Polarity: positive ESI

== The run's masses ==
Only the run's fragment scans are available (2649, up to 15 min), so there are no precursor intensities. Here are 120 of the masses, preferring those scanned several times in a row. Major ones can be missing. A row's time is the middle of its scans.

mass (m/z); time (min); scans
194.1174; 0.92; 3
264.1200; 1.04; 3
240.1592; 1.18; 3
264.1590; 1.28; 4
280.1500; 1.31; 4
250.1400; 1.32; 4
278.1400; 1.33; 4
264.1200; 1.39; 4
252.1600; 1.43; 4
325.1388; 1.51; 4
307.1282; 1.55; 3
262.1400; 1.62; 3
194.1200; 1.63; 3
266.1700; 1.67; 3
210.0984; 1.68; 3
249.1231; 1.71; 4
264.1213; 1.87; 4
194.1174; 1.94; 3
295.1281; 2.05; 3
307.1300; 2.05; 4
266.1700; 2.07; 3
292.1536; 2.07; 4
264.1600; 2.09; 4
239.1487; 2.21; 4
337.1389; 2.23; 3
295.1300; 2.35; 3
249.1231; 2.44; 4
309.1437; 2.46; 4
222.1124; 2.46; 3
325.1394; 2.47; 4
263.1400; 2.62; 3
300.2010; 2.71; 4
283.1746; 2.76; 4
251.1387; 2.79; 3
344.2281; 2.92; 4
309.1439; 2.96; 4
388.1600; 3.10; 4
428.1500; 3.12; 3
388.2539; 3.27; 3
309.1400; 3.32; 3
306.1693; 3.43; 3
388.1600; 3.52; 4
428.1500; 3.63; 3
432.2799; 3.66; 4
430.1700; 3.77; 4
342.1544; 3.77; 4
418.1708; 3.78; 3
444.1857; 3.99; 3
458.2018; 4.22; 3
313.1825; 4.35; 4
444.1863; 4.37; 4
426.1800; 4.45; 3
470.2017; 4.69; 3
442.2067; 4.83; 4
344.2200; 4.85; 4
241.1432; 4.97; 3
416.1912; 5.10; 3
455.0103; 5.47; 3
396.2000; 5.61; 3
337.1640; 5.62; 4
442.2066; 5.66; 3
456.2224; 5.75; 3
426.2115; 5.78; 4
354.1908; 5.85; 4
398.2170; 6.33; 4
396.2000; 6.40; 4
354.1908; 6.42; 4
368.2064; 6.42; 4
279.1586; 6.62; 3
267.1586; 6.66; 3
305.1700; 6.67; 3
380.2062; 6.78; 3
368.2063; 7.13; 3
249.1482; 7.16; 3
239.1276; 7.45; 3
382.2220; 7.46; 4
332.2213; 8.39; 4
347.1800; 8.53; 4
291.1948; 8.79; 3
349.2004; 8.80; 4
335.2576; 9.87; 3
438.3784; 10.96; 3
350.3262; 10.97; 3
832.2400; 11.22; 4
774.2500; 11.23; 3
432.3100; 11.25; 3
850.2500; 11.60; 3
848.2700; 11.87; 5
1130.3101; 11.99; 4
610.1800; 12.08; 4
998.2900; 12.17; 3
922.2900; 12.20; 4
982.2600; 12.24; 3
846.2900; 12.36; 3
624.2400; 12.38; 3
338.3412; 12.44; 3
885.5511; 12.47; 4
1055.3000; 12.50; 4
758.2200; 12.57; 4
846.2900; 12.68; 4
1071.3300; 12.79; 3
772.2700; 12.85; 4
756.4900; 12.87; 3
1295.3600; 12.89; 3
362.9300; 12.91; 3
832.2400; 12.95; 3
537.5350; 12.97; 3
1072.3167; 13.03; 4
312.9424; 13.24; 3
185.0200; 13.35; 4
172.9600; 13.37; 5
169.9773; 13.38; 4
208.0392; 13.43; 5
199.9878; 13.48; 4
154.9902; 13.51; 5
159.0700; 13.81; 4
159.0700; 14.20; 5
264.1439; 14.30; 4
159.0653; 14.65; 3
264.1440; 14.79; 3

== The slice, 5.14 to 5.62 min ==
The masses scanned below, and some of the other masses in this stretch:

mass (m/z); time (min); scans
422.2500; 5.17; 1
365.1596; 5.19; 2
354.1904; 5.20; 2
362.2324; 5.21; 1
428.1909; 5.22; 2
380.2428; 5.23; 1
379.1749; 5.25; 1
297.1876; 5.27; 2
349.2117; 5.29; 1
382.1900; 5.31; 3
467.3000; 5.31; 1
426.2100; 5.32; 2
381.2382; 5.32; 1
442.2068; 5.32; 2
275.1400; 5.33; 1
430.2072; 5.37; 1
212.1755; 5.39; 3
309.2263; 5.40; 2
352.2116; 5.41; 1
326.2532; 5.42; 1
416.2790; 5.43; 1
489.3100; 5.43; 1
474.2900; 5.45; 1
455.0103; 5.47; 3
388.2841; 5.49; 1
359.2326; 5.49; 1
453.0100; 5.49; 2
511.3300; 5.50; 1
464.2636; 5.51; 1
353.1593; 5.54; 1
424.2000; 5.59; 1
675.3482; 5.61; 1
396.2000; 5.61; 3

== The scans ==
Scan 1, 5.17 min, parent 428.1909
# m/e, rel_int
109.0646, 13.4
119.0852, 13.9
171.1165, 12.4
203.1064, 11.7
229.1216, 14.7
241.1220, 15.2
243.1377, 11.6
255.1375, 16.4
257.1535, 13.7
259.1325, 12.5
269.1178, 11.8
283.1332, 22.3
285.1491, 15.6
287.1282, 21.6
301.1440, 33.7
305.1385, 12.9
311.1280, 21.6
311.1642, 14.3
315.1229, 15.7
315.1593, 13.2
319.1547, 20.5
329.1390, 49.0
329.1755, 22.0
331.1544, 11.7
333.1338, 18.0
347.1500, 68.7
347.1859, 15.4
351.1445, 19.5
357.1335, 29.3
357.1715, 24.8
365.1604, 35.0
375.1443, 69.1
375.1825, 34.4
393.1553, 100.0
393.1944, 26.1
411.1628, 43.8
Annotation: Likely formula C20H26O9 ([M+NH4]+, ion C20H30NO9+).

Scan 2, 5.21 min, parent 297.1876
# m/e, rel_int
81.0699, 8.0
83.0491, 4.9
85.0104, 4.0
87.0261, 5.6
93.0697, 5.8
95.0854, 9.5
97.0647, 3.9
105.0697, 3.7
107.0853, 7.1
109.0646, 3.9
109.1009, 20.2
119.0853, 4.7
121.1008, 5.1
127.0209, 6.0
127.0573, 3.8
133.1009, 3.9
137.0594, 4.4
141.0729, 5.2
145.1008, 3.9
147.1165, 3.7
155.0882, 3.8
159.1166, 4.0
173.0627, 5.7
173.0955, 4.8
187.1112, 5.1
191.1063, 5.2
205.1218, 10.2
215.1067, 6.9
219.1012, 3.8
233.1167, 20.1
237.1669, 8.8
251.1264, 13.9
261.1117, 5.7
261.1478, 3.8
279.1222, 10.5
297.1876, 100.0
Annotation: Precursor loses C2H4O2 to 237.1669. Fragments with one fitting formula: 147.1165 C11H15+, 137.0594 C8H9O2+, 119.0853 C9H11+, 109.1009 C8H13+, 109.0646 C7H9O+, 107.0853 C8H11+, 105.0697 C8H9+, 97.0647 C6H9O+, 95.0854 C7H11+, 93.0697 C7H9+, 83.0491 C5H7O+, 81.0699 C6H9+.

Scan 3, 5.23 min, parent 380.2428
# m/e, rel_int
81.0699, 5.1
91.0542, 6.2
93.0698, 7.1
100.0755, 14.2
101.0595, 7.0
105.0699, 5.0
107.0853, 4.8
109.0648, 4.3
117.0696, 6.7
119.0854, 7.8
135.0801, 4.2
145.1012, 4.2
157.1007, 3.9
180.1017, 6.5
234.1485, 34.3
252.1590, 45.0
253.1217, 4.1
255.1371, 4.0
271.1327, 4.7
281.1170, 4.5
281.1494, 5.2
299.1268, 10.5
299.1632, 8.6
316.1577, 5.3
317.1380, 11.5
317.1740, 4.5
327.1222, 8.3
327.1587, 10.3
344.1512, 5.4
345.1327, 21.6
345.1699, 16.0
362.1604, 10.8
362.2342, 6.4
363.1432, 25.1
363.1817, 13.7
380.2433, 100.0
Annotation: Likely formula C21H33NO5 ([M+H]+, ion C21H34NO5+). Confidence 0.76.
Assigned peaks: m/z 81.0699 C6H9+ | m/z 91.0542 C7H7+ | m/z 93.0698 C7H9+ | m/z 100.0755 C5H10NO+ | m/z 101.0595 C5H9O2+ | m/z 105.0699 C8H9+ | m/z 107.0853 C8H11+ | m/z 109.0648 C7H9O+ | m/z 117.0696 C9H9+ | m/z 119.0854 C9H11+ | m/z 135.0801 C9H11O+ | m/z 157.1007 C12H13+ | m/z 180.1017 C10H14NO2+ | m/z 234.1485 C14H20NO2+ (loss of C7H14O3) | m/z 252.1590 C14H22NO3+ (loss of C7H12O2) | m/z 299.1632 C19H23O3+ | m/z 317.1740 C19H25O4+ | m/z 380.2433 C21H34NO5+ precursor

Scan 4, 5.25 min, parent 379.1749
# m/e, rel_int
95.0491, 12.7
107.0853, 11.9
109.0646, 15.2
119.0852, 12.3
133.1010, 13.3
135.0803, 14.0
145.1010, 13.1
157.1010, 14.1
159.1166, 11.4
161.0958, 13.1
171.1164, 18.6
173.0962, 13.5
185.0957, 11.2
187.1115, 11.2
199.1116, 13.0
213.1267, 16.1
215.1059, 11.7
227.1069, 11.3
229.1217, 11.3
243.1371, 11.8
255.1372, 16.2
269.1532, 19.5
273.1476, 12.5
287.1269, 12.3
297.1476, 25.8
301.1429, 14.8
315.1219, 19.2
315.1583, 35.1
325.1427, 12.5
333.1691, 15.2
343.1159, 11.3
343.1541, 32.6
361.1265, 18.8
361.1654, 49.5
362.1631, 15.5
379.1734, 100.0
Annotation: Likely formula C20H26O7 ([M+H]+, ion C20H27O7+). Confidence 0.96.
Assigned peaks: m/z 95.0491 C6H7O+ | m/z 107.0853 C8H11+ | m/z 109.0646 C7H9O+ | m/z 119.0852 C9H11+ | m/z 135.0803 C9H11O+ | m/z 157.1010 C12H13+ | m/z 159.1166 C12H15+ | m/z 161.0958 C11H13O+ | m/z 171.1164 C13H15+ | m/z 173.0962 C12H13O+ | m/z 185.0957 C13H13O+ (loss of C7H14O6) | m/z 187.1115 C13H15O+ (loss of C7H12O6) | m/z 199.1116 C14H15O+ (loss of C6H12O6) | m/z 213.1267 C15H17O+ (loss of C5H10O6) | m/z 215.1059 C14H15O2+ (loss of C6H12O5) | m/z 227.1069 C15H15O2+ (loss of C5H12O5) | m/z 229.1217 C15H17O2+ (loss of C5H10O5) | m/z 243.1371 C16H19O2+ (loss of C4H8O5) | m/z 255.1372 C17H19O2+ (loss of C3H8O5) | m/z 269.1532 C18H21O2+ (loss of C2H6O5) | m/z 273.1476 C17H21O3+ (loss of C3H6O4) | m/z 287.1269 C17H19O4+ (loss of C3H8O3) | m/z 297.1476 C19H21O3+ | m/z 301.1429 C18H21O4+ (loss of C2H6O3) | m/z 315.1219 C18H19O5+ | m/z 315.1583 C19H23O4+ (loss of CH2O2 + H2O) | m/z 325.1427 C20H21O4+ (loss of 3 H2O) | m/z 333.1691 C19H25O5+ (loss of CH2O2) | m/z 343.1541 C20H23O5+ (loss of 2 H2O) | m/z 379.1734 C20H27O7+ precursor

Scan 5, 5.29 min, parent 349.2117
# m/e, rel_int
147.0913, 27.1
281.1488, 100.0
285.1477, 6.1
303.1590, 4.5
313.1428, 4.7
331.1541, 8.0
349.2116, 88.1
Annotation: Best ion formula, uncertain: C19H29N2O4+. Confidence 0.58.
Assigned peaks: m/z 147.0913 C9H11N2+ | m/z 281.1488 C14H21N2O4+ (loss of C5H8) | m/z 285.1477 C18H21O3+ | m/z 303.1590 C18H23O4+ (loss of CH6N2) | m/z 349.2116 C19H29N2O4+ precursor

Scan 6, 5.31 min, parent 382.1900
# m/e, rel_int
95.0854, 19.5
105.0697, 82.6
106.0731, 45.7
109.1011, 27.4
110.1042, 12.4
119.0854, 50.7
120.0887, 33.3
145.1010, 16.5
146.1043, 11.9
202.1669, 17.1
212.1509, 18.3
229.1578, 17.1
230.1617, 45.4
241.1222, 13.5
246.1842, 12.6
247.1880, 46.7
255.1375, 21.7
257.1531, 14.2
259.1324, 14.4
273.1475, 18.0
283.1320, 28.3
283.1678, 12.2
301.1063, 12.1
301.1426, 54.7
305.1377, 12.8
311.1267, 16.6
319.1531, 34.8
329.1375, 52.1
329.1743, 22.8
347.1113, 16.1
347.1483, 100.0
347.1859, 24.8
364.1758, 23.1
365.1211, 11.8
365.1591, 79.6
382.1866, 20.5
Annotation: Likely metal adduct ion. Confidence 0.83.

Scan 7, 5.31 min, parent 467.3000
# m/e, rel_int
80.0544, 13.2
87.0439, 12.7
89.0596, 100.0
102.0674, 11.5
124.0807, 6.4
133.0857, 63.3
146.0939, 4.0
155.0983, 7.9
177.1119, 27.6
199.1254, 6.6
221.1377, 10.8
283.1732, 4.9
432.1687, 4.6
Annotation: Best ion formula, uncertain: C26H43O7+. A better scan would help confirm this. Confidence 0.80.
Assigned peaks: m/z 87.0439 C4H7O2+

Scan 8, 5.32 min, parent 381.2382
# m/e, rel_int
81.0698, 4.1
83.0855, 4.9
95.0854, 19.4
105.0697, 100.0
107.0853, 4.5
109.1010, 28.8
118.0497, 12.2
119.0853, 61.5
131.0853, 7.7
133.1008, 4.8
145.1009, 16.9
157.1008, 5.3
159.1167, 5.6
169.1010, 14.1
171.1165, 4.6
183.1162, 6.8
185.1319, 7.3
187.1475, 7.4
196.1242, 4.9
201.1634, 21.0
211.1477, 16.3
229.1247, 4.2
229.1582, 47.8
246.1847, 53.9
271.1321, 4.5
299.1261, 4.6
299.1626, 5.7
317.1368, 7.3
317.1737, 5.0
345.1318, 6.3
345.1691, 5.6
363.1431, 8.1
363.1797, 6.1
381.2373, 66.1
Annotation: Fragments with one fitting formula: 169.1010 C13H13+, 159.1167 C12H15+, 157.1008 C12H13+, 131.0853 C10H11+, 119.0853 C9H11+, 118.0497 C4H8NO3+, 109.1010 C8H13+, 105.0697 C8H9+, 95.0854 C7H11+. Tentative formulas, best first: C20H33N2O5+, score 0.50.

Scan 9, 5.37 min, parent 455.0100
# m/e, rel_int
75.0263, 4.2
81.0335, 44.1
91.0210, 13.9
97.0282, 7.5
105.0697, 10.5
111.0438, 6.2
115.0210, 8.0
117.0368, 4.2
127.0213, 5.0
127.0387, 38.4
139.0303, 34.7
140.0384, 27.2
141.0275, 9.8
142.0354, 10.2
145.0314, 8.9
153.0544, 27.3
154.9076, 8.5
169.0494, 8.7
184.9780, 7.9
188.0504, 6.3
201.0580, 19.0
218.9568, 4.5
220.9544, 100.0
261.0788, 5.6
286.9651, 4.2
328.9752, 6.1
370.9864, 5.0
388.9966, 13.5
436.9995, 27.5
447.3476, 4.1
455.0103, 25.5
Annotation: Precursor loses H2O to 436.9995. Fragments with one fitting formula: 169.0494 C8H9O4+, 153.0544 C8H9O3+, 127.0387 C6H7O3+, 111.0438 C6H7O2+, 105.0697 C8H9+, 97.0282 C5H5O2+, 81.0335 C5H5O+.

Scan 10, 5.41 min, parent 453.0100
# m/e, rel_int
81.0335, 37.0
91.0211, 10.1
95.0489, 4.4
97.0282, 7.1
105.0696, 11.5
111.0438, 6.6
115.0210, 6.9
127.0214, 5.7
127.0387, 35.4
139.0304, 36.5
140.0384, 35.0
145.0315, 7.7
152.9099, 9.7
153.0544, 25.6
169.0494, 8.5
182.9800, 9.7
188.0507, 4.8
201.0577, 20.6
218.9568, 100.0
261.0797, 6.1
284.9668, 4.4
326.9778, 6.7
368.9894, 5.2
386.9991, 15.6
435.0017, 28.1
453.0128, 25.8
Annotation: Fragments with one fitting formula: 169.0494 C8H9O4+, 153.0544 C8H9O3+, 127.0387 C6H7O3+, 111.0438 C6H7O2+, 105.0696 C8H9+, 97.0282 C5H5O2+, 81.0335 C5H5O+.

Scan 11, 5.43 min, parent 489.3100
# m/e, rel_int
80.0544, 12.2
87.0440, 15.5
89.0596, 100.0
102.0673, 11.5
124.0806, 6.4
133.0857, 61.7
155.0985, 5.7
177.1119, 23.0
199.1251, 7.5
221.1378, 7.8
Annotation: Fragments with one fitting formula: 89.0596 C4H9O2+, 87.0440 C4H7O2+. Tentative formulas, best first: C23H45N4O5S+, score 0.08.

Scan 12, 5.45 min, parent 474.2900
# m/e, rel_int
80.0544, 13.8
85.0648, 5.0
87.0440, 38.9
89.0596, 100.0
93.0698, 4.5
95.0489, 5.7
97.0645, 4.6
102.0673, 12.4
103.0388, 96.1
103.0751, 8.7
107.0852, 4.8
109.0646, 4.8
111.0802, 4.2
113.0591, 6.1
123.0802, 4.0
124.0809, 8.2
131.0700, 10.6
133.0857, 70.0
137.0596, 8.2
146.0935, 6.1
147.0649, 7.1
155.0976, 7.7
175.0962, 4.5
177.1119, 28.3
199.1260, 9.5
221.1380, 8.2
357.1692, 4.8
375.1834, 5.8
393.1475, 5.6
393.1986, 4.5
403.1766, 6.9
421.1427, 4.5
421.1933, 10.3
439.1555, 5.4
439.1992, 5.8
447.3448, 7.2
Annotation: Likely formula C20H40O11 ([M+NH4]+, ion C20H44NO11+). Confidence 0.88.
Assigned peaks: m/z 85.0648 C5H9O+ | m/z 87.0440 C4H7O2+ | m/z 89.0596 C4H9O2+ | m/z 93.0698 C7H9+ | m/z 95.0489 C6H7O+ | m/z 97.0645 C6H9O+ | m/z 103.0388 C4H7O3+ | m/z 103.0751 C5H11O2+ | m/z 107.0852 C8H11+ | m/z 109.0646 C7H9O+ | m/z 111.0802 C7H11O+ | m/z 113.0591 C6H9O2+ | m/z 123.0802 C8H11O+ | m/z 131.0700 C6H11O3+ | m/z 137.0596 C8H9O2+ | m/z 147.0649 C6H11O4+ | m/z 175.0962 C8H15O4+ | m/z 177.1119 C8H17O4+ | m/z 221.1380 C10H21O5+

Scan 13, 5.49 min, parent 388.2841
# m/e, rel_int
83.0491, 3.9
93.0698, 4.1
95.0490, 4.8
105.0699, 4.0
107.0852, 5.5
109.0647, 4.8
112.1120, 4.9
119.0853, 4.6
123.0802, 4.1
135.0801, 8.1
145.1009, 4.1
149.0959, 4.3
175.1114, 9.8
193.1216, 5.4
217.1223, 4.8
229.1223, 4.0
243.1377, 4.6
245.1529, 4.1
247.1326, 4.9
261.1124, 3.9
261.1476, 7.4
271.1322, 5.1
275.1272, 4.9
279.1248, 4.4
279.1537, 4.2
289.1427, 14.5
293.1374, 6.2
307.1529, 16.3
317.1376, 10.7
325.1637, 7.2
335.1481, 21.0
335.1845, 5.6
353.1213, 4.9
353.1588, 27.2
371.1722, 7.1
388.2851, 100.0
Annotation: Fragments with one fitting formula: 149.0959 C10H13O+, 135.0801 C9H11O+, 123.0802 C8H11O+, 119.0853 C9H11+, 112.1120 C7H14N+, 109.0647 C7H9O+, 107.0852 C8H11+, 105.0699 C8H9+, 95.0490 C6H7O+, 93.0698 C7H9+, 83.0491 C5H7O+.

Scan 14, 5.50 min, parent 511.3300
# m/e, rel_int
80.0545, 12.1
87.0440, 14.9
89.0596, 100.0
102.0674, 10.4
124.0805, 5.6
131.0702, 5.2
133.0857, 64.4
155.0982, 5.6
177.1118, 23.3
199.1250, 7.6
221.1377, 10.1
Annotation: Fragments with one fitting formula: 131.0702 C6H11O3+, 89.0596 C4H9O2+, 87.0440 C4H7O2+.

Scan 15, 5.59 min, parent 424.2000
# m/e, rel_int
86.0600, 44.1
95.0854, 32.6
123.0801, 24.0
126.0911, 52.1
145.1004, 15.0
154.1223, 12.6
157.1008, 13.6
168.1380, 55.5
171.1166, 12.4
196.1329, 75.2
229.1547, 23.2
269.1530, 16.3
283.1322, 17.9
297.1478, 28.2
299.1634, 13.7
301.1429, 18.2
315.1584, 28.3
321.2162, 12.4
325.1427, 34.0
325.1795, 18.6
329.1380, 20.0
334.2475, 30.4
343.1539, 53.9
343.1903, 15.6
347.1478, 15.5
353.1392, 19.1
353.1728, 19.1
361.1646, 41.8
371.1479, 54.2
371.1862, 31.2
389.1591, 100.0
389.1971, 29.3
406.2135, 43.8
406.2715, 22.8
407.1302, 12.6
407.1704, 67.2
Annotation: Fragments with one fitting formula: 171.1166 C13H15+, 168.1380 C10H18NO+, 157.1008 C12H13+, 154.1223 C9H16NO+, 126.0911 C7H12NO+, 123.0801 C8H11O+, 95.0854 C7H11+, 86.0600 C4H8NO+.

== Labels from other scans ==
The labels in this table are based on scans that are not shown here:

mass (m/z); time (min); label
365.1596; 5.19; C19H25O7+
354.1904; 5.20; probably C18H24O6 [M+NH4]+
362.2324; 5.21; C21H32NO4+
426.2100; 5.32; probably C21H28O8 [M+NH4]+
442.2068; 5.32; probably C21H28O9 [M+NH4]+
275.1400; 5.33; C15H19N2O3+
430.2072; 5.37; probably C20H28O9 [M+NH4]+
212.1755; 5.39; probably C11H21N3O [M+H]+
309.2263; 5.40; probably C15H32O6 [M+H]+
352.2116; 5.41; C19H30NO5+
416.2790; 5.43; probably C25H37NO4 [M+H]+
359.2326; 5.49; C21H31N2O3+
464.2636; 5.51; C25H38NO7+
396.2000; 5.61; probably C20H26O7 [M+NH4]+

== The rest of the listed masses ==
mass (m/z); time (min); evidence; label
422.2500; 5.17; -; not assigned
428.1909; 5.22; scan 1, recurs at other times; probably C20H26O9 [M+NH4]+ (perhaps background, or a peak's tail)
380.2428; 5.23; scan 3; probably C21H33NO5 [M+H]+
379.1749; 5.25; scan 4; probably C20H26O7 [M+H]+
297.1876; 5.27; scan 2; not assigned
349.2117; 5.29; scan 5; tentatively C19H29N2O4+
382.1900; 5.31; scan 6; probably a metal adduct ion
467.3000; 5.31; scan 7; tentatively C26H43O7+
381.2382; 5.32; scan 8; not assigned
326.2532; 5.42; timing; probably [M+NH4]+ of the molecule that gives 309.2263 (C15H32O6)
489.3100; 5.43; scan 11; not assigned
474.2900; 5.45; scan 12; probably C20H40O11 [M+NH4]+
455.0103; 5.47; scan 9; not assigned
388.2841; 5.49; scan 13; not assigned
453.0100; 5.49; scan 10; not assigned
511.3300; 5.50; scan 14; not assigned
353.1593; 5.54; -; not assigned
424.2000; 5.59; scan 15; not assigned
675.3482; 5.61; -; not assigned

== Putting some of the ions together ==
- At 5.40 min, 2 masses probably come from one molecule, C15H32O6: 309.2263 [M+H]+ and 326.2532 [M+NH4]+.